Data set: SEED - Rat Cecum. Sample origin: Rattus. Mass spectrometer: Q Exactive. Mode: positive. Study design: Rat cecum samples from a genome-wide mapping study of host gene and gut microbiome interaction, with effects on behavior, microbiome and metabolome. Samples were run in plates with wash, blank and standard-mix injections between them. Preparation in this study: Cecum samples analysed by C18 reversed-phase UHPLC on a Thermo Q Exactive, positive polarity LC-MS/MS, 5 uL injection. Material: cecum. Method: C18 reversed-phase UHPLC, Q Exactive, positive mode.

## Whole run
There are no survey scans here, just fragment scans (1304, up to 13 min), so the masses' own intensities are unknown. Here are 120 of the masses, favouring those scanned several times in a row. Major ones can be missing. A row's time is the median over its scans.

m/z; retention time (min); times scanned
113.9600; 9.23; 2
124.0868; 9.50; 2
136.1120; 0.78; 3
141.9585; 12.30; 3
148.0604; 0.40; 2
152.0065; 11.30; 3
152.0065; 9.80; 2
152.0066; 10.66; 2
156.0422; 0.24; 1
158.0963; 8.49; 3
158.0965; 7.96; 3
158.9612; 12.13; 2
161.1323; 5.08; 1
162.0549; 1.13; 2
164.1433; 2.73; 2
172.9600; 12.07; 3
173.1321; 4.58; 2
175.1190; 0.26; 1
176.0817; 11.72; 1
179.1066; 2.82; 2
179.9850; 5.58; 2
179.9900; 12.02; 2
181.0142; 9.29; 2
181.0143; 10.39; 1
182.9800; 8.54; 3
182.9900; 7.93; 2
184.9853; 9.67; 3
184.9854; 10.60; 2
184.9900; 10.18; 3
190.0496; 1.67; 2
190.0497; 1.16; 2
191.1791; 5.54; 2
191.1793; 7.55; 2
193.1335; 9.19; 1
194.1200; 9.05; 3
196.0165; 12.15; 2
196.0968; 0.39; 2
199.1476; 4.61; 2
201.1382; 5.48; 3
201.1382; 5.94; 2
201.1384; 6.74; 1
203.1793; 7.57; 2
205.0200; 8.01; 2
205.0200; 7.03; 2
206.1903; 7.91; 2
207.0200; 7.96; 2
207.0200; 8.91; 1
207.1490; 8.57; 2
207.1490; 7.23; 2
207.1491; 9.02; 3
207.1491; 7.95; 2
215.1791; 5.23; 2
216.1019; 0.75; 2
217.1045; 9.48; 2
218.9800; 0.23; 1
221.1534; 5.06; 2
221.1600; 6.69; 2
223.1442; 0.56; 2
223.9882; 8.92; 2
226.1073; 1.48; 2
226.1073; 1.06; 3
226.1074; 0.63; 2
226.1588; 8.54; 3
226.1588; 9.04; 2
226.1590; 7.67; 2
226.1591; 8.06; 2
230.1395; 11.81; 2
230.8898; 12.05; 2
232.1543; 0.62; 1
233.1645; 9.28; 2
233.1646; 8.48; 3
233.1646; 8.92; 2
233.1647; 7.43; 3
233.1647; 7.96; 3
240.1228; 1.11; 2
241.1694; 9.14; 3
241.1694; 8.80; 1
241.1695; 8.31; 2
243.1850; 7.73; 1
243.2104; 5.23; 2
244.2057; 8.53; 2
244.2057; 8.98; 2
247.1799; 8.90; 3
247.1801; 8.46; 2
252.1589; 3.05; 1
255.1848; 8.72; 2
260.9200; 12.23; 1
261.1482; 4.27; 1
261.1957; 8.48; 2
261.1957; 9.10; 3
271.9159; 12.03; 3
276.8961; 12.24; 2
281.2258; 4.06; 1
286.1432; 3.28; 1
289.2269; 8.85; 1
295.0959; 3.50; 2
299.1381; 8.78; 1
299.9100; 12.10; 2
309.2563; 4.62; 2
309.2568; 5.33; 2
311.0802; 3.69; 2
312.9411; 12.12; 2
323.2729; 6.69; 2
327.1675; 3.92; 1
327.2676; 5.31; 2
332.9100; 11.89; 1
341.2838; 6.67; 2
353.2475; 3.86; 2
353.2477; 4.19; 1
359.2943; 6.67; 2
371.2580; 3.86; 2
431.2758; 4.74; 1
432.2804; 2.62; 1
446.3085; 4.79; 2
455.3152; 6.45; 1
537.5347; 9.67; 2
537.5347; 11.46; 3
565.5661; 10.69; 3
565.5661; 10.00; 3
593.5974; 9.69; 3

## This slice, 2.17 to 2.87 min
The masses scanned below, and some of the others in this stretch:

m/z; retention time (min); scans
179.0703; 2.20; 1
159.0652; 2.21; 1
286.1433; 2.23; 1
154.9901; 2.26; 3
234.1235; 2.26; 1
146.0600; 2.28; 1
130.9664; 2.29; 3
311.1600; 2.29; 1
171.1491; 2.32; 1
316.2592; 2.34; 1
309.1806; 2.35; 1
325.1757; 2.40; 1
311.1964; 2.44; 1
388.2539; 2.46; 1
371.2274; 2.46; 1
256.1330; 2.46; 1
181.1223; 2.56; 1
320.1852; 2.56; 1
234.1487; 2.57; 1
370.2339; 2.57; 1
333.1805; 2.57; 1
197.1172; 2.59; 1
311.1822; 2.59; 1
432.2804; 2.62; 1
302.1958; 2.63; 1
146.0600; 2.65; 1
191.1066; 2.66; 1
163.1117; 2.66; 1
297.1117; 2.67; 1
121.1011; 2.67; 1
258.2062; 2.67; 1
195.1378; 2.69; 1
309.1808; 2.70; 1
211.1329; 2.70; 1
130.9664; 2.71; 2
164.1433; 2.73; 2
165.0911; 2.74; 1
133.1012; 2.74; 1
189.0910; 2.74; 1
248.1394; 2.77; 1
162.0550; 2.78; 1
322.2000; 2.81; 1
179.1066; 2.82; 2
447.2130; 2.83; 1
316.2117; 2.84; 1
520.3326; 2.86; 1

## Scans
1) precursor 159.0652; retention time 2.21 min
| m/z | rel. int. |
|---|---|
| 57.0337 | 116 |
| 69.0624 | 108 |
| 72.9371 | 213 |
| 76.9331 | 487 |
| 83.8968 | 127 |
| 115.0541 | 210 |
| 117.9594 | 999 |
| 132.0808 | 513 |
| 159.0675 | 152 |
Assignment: Ion formula probably C7H11O4+. This scan alone may not settle the call. Some main peaks are unassigned, so the spectrum may be mixed.

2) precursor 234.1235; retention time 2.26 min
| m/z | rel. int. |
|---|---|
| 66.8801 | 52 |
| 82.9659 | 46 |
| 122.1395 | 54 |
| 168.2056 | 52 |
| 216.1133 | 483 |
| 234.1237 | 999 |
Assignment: C12H16N3O2+; most likely C12H15N3O2 as [M+H]+. No structure assigned. Confidence 0.89.
Fragment ions:
m/z 216.1133 C12H14N3O+ (loss of H2O)
m/z 234.1237 C12H16N3O2+ precursor

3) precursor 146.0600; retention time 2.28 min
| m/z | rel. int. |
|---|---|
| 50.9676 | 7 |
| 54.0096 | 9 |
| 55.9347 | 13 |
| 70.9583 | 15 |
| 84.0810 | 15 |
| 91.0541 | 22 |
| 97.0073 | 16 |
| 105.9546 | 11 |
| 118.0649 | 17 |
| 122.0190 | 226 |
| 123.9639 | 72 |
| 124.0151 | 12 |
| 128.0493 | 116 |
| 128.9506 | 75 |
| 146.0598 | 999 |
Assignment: The ion is C9H8NO+.

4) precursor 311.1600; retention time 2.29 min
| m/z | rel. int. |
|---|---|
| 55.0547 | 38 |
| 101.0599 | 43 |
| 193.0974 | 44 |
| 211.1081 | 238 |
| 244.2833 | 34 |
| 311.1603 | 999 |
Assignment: C15H23N2O5+; most likely C15H22N2O5 as [M+H]+. No structure assigned. This scan alone may not settle the call. Confidence 0.76.
Fragment ions:
m/z 55.0547 C4H7+
m/z 101.0599 C5H9O2+
m/z 193.0974 C10H13N2O2+
m/z 211.1081 C10H15N2O3+
m/z 311.1603 C15H23N2O5+ precursor

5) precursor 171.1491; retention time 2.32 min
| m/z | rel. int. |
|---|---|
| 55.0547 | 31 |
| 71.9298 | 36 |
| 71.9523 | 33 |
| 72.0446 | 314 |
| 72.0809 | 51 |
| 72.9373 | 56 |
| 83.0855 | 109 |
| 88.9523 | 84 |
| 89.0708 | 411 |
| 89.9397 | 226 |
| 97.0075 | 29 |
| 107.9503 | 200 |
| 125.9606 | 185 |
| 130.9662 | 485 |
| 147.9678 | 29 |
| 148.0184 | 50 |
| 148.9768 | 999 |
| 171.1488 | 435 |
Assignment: Ion formula probably C9H19N2O+. Some main peaks are unassigned, so the spectrum may be mixed.

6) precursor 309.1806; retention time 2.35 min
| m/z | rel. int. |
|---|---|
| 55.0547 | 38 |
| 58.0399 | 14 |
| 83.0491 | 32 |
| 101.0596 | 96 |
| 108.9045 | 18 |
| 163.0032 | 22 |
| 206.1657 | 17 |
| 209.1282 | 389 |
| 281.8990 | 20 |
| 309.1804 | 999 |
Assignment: Ion formula probably C16H25N2O4+. Confidence 0.58.
Fragment ions:
m/z 55.0547 C4H7+
m/z 83.0491 C5H7O+
m/z 101.0596 C5H9O2+
m/z 209.1282 C11H17N2O2+
m/z 309.1804 C16H25N2O4+ precursor

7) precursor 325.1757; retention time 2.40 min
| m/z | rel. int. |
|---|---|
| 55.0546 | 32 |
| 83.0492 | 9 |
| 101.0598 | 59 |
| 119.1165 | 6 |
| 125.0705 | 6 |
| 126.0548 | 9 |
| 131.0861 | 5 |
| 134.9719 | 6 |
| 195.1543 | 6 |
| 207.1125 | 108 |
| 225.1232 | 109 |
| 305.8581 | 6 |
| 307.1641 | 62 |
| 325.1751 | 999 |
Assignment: Ion formula probably C16H25N2O5+. This scan alone may not settle the call. Confidence 0.79.
Fragment ions:
m/z 55.0546 C4H7+
m/z 83.0492 C5H7O+
m/z 101.0598 C5H9O2+
m/z 125.0705 C6H9N2O+
m/z 126.0548 C6H8NO2+
m/z 131.0861 C10H11+
m/z 207.1125 C11H15N2O2+
m/z 225.1232 C11H17N2O3+
m/z 307.1641 C16H23N2O4+ (loss of H2O)
m/z 325.1751 C16H25N2O5+ precursor

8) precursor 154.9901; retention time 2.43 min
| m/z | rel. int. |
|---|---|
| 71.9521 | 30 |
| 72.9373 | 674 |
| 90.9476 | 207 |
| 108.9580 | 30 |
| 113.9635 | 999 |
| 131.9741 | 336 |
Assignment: Likely inorganic or metal-containing ion. Confidence 0.80.

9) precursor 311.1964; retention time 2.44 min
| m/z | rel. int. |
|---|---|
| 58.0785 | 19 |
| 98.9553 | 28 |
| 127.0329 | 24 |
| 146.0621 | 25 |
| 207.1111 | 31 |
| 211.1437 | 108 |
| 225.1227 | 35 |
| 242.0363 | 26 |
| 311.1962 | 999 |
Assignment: Ion formula probably C16H27N2O4+. Confidence 0.50.
Fragment ions:
m/z 211.1437 C11H19N2O2+
m/z 225.1227 C11H17N2O3+ (loss of C5H10O)
m/z 311.1962 C16H27N2O4+ precursor

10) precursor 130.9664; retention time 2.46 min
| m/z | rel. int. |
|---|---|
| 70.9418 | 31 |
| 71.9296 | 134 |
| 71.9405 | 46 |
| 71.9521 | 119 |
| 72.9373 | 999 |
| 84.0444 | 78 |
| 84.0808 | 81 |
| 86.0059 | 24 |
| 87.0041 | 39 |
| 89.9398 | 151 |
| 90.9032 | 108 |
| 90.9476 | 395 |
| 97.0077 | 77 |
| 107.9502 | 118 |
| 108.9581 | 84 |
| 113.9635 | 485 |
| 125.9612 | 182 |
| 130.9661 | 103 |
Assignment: Likely inorganic or metal-containing ion. Confidence 0.80.

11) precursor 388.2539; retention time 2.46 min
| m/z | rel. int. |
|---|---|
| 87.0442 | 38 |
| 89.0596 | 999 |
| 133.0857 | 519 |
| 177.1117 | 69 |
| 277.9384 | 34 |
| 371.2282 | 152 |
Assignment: [M+NH4]+ of C16H34O9, probably Octaethylene glycol, OCCOCCOCCOCCOCCOCCOCCOCCO. Confidence 0.80.
Structure candidates for C16H34O9 [M+NH4]+, most likely first:
Octaethylene glycol, OCCOCCOCCOCCOCCOCCOCCOCCO 80%
none of these 20%
Fragment ions:
m/z 89.0596 C4H9O2+ (*CCOCCO)
m/z 133.0857 C6H13O3+ (*CCOCCOCCO)
m/z 177.1117 C8H17O4+ (*CCOCCOCCOCCO)
m/z 371.2282 C16H35O9+ (loss of NH3)

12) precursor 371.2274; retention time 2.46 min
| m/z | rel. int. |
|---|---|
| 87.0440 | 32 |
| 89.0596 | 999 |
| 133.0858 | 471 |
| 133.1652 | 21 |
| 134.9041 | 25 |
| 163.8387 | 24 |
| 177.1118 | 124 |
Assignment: Appears at about the same time as scan 11, and together they fit one molecule, C16H34O9, as [M+NH4]+ there and [M+H]+ here. C16H34O9, seen as [M+H]+; assigned to Octaethylene glycol, OCCOCCOCCOCCOCCOCCOCCOCCO. Confidence 0.92. Class: Organooxygen compounds.
Structure candidates for C16H34O9 [M+H]+, most likely first:
Octaethylene glycol, OCCOCCOCCOCCOCCOCCOCCOCCO 92%
none of these 8%
Fragment ions:
m/z 89.0596 C4H9O2+ (*CCOCCO)
m/z 133.0858 C6H13O3+ (*CCOCCOCCO)
m/z 177.1118 C8H17O4+ (*CCOCCOCCOCCO)

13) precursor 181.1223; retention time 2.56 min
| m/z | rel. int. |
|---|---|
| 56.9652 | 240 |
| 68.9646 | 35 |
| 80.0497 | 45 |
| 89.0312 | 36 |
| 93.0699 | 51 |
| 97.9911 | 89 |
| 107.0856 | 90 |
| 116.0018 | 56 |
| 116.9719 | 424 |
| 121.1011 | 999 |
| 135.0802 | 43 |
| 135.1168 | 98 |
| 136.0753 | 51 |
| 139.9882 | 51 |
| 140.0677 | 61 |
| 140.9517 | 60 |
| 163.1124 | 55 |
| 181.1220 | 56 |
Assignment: C11H17O2+; most likely C11H16O2 as [M+H]+. No structure assigned. Confidence 0.82.
Structure candidates for C11H16O2 [M+H]+, most likely first:
Dihydroactinidiolide, CC1(C)CCCC2(C)OC(=O)C=C12 30%
5,6,7a-trimethyl-3,3a,4,7-tetrahydro-1-benzofuran-2-one, CC1=C(C)CC2(C)OC(=O)CC2C1 8%
O=C1CC2CCCC3CCCC32O1 5%
6,6,8-trimethyl-2-oxabicyclo[3.3.1]non-7-en-3-one, CC1=CC(C)(C)C2CC(=O)OC1C2 4%
7-oxatricyclo[4.3.3.01,6]dodecan-8-one, O=C1CC23CCCCC2(CCC3)O1 3%
none of these 50%
Fragment ions:
m/z 93.0699 C7H9+ (loss of C4H8O2)
m/z 107.0856 C8H11+ (loss of C3H6O2)
m/z 121.1011 C9H13+ (loss of C2H4O2)
m/z 135.0802 C9H11O+ (loss of C2H6O)
m/z 135.1168 C10H15+ (loss of CH2O2)
m/z 163.1124 C11H15O+ (loss of H2O)
m/z 181.1220 C11H17O2+ precursor

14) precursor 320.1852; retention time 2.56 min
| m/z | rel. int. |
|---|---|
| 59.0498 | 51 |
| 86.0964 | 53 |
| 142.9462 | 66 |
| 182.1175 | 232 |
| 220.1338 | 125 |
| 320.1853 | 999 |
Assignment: C18H26NO4+; most likely C18H25NO4 as [M+H]+. No structure assigned. Confidence 0.79.
Structure candidates for C18H25NO4 [M+H]+, most likely first:
Cc1ccc(CC2(C(=O)O)CCCN2C(=O)OC(C)(C)C)cc1 12%
COC(=O)C1CCC(Cc2ccccc2)N1C(=O)OC(C)(C)C 4%
none of these 84%
Fragment ions:
m/z 59.0498 C3H7O+
m/z 86.0964 C5H12N+
m/z 182.1175 C10H16NO2+
m/z 220.1338 C13H18NO2+
m/z 320.1853 C18H26NO4+ precursor

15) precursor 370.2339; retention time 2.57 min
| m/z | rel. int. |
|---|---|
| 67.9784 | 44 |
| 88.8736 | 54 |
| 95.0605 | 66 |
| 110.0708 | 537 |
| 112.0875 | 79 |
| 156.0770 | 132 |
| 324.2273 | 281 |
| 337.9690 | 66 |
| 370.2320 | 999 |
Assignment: Ion formula probably C18H32N3O5+. Confidence 0.84.
Fragment ions:
m/z 95.0605 C5H7N2+
m/z 110.0708 C5H8N3+
m/z 112.0875 C5H10N3+
m/z 156.0770 C6H10N3O2+
m/z 324.2273 C17H30N3O3+ (loss of CH2O2)
m/z 370.2320 C18H32N3O5+ precursor

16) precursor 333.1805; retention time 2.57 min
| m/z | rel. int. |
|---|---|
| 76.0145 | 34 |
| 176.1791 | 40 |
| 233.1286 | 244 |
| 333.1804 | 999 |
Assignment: C18H25N2O4+; most likely C18H24N2O4 as [M+H]+. No structure assigned. Confidence 0.86.
Fragment ions:
m/z 233.1286 C13H17N2O2+
m/z 333.1804 C18H25N2O4+ precursor

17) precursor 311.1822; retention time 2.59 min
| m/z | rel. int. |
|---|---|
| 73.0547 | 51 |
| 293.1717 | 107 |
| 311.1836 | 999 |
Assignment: Ion formula probably C15H28NaO5+. This scan alone may not settle the call. Confidence 0.89.
Fragment ions:
m/z 293.1717 C15H26NaO4+ (loss of H2O)
m/z 311.1836 C15H28NaO5+ precursor

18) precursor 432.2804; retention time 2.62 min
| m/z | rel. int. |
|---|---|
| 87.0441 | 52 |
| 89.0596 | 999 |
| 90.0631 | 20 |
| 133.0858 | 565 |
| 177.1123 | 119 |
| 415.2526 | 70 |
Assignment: [M+NH4]+ of C18H38O10, probably Nonaethylene glycol, OCCOCCOCCOCCOCCOCCOCCOCCOCCO. Confidence 0.88. Class: Organooxygen compounds.
Structure candidates for C18H38O10 [M+NH4]+, most likely first:
Nonaethylene glycol, OCCOCCOCCOCCOCCOCCOCCOCCOCCO 88%
none of these 12%
Fragment ions:
m/z 87.0441 C4H7O2+
m/z 89.0596 C4H9O2+ (*CCOCCO)
m/z 133.0858 C6H13O3+ (*CCOCCOCCO)
m/z 177.1123 C8H17O4+ (*CCOCCOCCOCCO)
m/z 415.2526 C18H39O10+ (loss of NH3)

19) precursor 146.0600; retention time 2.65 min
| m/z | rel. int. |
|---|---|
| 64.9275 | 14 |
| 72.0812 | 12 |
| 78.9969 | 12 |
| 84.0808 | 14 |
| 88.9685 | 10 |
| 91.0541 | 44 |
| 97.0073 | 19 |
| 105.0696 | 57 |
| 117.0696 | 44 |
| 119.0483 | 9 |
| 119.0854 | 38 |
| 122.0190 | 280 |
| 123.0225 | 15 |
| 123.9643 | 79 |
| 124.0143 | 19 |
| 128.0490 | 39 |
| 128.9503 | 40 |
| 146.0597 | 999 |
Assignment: The ion is C9H8NO+.

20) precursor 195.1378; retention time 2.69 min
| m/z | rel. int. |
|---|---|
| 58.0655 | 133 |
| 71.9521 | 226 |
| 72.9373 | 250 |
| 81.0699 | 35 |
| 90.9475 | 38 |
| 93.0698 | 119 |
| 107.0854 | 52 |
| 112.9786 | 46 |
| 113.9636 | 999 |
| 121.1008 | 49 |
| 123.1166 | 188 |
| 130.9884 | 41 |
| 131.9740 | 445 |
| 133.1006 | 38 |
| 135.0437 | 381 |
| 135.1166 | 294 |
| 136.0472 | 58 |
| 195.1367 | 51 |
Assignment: C12H19O2+; most likely C12H18O2 as [M+H]+. No structure assigned. Some main peaks are unassigned, so the spectrum may be mixed.

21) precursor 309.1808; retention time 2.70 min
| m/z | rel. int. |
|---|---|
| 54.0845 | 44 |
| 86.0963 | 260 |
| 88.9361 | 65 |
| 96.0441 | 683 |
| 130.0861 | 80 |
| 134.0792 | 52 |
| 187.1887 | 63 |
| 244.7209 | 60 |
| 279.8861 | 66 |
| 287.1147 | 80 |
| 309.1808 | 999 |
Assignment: Ion formula probably C16H25N2O4+. This scan alone may not settle the call. Confidence 0.83.
Fragment ions:
m/z 86.0963 C5H12N+
m/z 96.0441 C5H6NO+
m/z 130.0861 C6H12NO2+
m/z 309.1808 C16H25N2O4+ precursor

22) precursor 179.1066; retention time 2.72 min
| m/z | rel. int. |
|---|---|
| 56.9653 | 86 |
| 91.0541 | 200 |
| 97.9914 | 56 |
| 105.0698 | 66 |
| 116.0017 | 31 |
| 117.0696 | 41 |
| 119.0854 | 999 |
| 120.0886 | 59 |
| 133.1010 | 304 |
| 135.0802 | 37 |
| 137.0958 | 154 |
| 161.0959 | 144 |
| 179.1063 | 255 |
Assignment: C11H15O2+; most likely C11H14O2 as [M+H]+. No structure assigned. Confidence 0.78.
Fragment ions:
m/z 91.0541 C7H7+ (loss of C4H8O2)
m/z 105.0698 C8H9+ (loss of C3H6O2)
m/z 117.0696 C9H9+ (loss of C2H6O2)
m/z 119.0854 C9H11+ (loss of C2H4O2)
m/z 133.1010 C10H13+ (loss of CH2O2)
m/z 137.0958 C9H13O+ (loss of C2H2O)
m/z 161.0959 C11H13O+ (loss of H2O)
m/z 179.1063 C11H15O2+ precursor

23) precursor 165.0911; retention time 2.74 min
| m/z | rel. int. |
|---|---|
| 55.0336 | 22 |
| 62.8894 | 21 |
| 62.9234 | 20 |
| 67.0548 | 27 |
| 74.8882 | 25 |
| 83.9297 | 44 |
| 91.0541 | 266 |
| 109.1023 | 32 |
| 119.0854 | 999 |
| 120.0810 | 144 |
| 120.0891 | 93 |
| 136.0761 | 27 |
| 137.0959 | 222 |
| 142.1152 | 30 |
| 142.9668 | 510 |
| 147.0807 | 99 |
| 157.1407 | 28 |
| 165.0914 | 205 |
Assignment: Neutral losses: CO to 137.0959, CH2O2 to 119.0854. Low-mass fragments fit 137.0959 C9H13O+, 120.0810 C8H10N+, 119.0854 C9H11+, 91.0541 C7H7+.

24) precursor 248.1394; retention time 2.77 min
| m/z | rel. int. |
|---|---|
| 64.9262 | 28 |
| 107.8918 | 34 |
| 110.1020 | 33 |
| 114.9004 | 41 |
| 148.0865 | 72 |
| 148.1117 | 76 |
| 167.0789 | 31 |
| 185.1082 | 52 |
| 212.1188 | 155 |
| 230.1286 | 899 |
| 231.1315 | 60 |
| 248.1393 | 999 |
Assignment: C13H18N3O2+; most likely C13H17N3O2 as [M+H]+. No structure assigned. Confidence 0.72.
Structure candidates for C13H17N3O2 [M+H]+, most likely first:
OC12ONC(c3ccccn3)C1N1CCC2CC1 6%
5-[(3-cyano-4,6-dimethyl-2-pyridinyl)amino]pentanoic acid, Cc1cc(C)c(C#N)c(NCCCCC(=O)O)n1 4%
none of these 90%
Fragment ions:
m/z 148.0865 C8H10N3+
m/z 148.1117 C10H14N+
m/z 212.1188 C13H14N3+ (loss of 2 H2O)
m/z 230.1286 C13H16N3O+ (loss of H2O)
m/z 248.1393 C13H18N3O2+ precursor

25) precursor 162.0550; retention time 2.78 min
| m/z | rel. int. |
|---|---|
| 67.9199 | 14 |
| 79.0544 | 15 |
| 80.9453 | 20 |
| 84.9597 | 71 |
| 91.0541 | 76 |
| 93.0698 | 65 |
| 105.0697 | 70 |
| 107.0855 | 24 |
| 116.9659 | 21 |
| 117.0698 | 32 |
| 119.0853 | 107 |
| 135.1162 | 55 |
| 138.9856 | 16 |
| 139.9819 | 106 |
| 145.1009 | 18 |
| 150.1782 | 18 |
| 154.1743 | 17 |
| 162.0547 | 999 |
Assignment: Ion formula probably C9H8NO2+. This scan alone may not settle the call.

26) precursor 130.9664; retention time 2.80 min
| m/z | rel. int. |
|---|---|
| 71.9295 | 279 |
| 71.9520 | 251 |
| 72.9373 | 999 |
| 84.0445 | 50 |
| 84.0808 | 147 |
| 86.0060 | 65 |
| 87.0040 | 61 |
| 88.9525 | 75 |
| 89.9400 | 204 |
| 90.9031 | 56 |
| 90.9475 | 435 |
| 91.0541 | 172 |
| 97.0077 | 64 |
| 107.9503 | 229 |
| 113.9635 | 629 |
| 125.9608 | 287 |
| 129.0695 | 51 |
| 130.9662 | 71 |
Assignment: Likely inorganic or metal-containing ion. Confidence 0.80.

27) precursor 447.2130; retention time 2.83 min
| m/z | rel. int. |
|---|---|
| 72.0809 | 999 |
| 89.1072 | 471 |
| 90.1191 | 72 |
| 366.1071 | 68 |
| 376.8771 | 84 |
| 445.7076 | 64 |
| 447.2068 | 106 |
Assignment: Low-mass fragments fit 89.1072 C4H13N2+, 72.0809 C4H10N+. Formula candidates: C23H31N2O7+, score 0.11.

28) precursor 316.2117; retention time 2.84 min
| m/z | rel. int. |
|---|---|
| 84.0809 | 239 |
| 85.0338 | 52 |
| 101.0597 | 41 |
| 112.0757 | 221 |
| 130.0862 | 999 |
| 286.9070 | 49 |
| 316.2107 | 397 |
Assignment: C16H30NO5+; most likely C16H29NO5 as [M+H]+. No structure assigned. Confidence 0.73.
Fragment ions:
m/z 84.0809 C5H10N+
m/z 101.0597 C5H9O2+
m/z 112.0757 C6H10NO+
m/z 130.0862 C6H12NO2+
m/z 316.2107 C16H30NO5+ precursor

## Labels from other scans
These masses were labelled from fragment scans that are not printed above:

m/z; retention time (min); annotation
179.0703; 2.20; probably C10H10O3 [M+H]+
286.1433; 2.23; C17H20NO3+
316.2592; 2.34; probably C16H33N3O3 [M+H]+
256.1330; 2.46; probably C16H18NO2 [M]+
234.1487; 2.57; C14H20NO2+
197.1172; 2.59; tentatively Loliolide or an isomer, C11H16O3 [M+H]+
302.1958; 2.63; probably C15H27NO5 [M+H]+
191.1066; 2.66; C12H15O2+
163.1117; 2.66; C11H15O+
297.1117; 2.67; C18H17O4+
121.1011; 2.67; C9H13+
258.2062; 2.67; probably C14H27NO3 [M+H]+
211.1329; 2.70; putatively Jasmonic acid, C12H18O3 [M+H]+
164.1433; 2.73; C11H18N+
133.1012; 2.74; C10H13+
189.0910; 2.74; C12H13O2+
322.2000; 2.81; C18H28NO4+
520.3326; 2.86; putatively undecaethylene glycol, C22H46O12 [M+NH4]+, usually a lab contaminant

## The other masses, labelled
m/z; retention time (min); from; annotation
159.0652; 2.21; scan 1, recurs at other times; tentatively C7H11O4+ (the spectrum may be mixed) (perhaps background, or a peak's tail)
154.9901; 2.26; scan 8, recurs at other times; probably an inorganic or metal-containing ion (perhaps background, or a peak's tail)
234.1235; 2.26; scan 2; probably C12H15N3O2 [M+H]+
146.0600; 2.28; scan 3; probably C9H8NO+
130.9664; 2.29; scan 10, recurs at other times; probably an inorganic or metal-containing ion (perhaps background, or a peak's tail)
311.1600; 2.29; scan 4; probably C15H22N2O5 [M+H]+
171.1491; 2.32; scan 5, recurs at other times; tentatively C9H19N2O+ (the spectrum may be mixed) (perhaps background, or a peak's tail)
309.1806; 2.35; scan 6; tentatively C16H25N2O4+
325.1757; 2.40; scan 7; tentatively C16H25N2O5+
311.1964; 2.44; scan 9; tentatively C16H27N2O4+
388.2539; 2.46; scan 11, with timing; probably [M+NH4]+ of the molecule that gives 371.2274 (Octaethylene glycol), usually a lab contaminant
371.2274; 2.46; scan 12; Octaethylene glycol, C16H34O9 [M+H]+, usually a lab contaminant
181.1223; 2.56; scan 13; probably C11H16O2 [M+H]+
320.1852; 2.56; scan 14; probably C18H25NO4 [M+H]+
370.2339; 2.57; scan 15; tentatively C18H32N3O5+
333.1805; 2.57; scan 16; probably C18H24N2O4 [M+H]+
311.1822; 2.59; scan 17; tentatively C15H28NaO5+
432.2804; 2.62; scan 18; likely Nonaethylene glycol, C18H38O10 [M+NH4]+, usually a lab contaminant
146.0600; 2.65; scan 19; probably C9H8NO+
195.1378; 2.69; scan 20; probably C12H18O2 [M+H]+ (the spectrum may be mixed)
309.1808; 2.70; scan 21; tentatively C16H25N2O4+
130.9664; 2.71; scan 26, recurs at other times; probably an inorganic or metal-containing ion (perhaps background, or a peak's tail)
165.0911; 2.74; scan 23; no label
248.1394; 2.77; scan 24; probably C13H17N3O2 [M+H]+
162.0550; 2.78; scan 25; tentatively C9H8NO2+
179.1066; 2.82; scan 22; probably C11H14O2 [M+H]+
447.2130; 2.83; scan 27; no label
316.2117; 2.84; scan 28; probably C16H29NO5 [M+H]+

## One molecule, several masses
- At 2.46 min, 2 masses probably come from one molecule, Octaethylene glycol (C16H34O9), usually a lab contaminant: 371.2274 [M+H]+ and 388.2539 [M+NH4]+.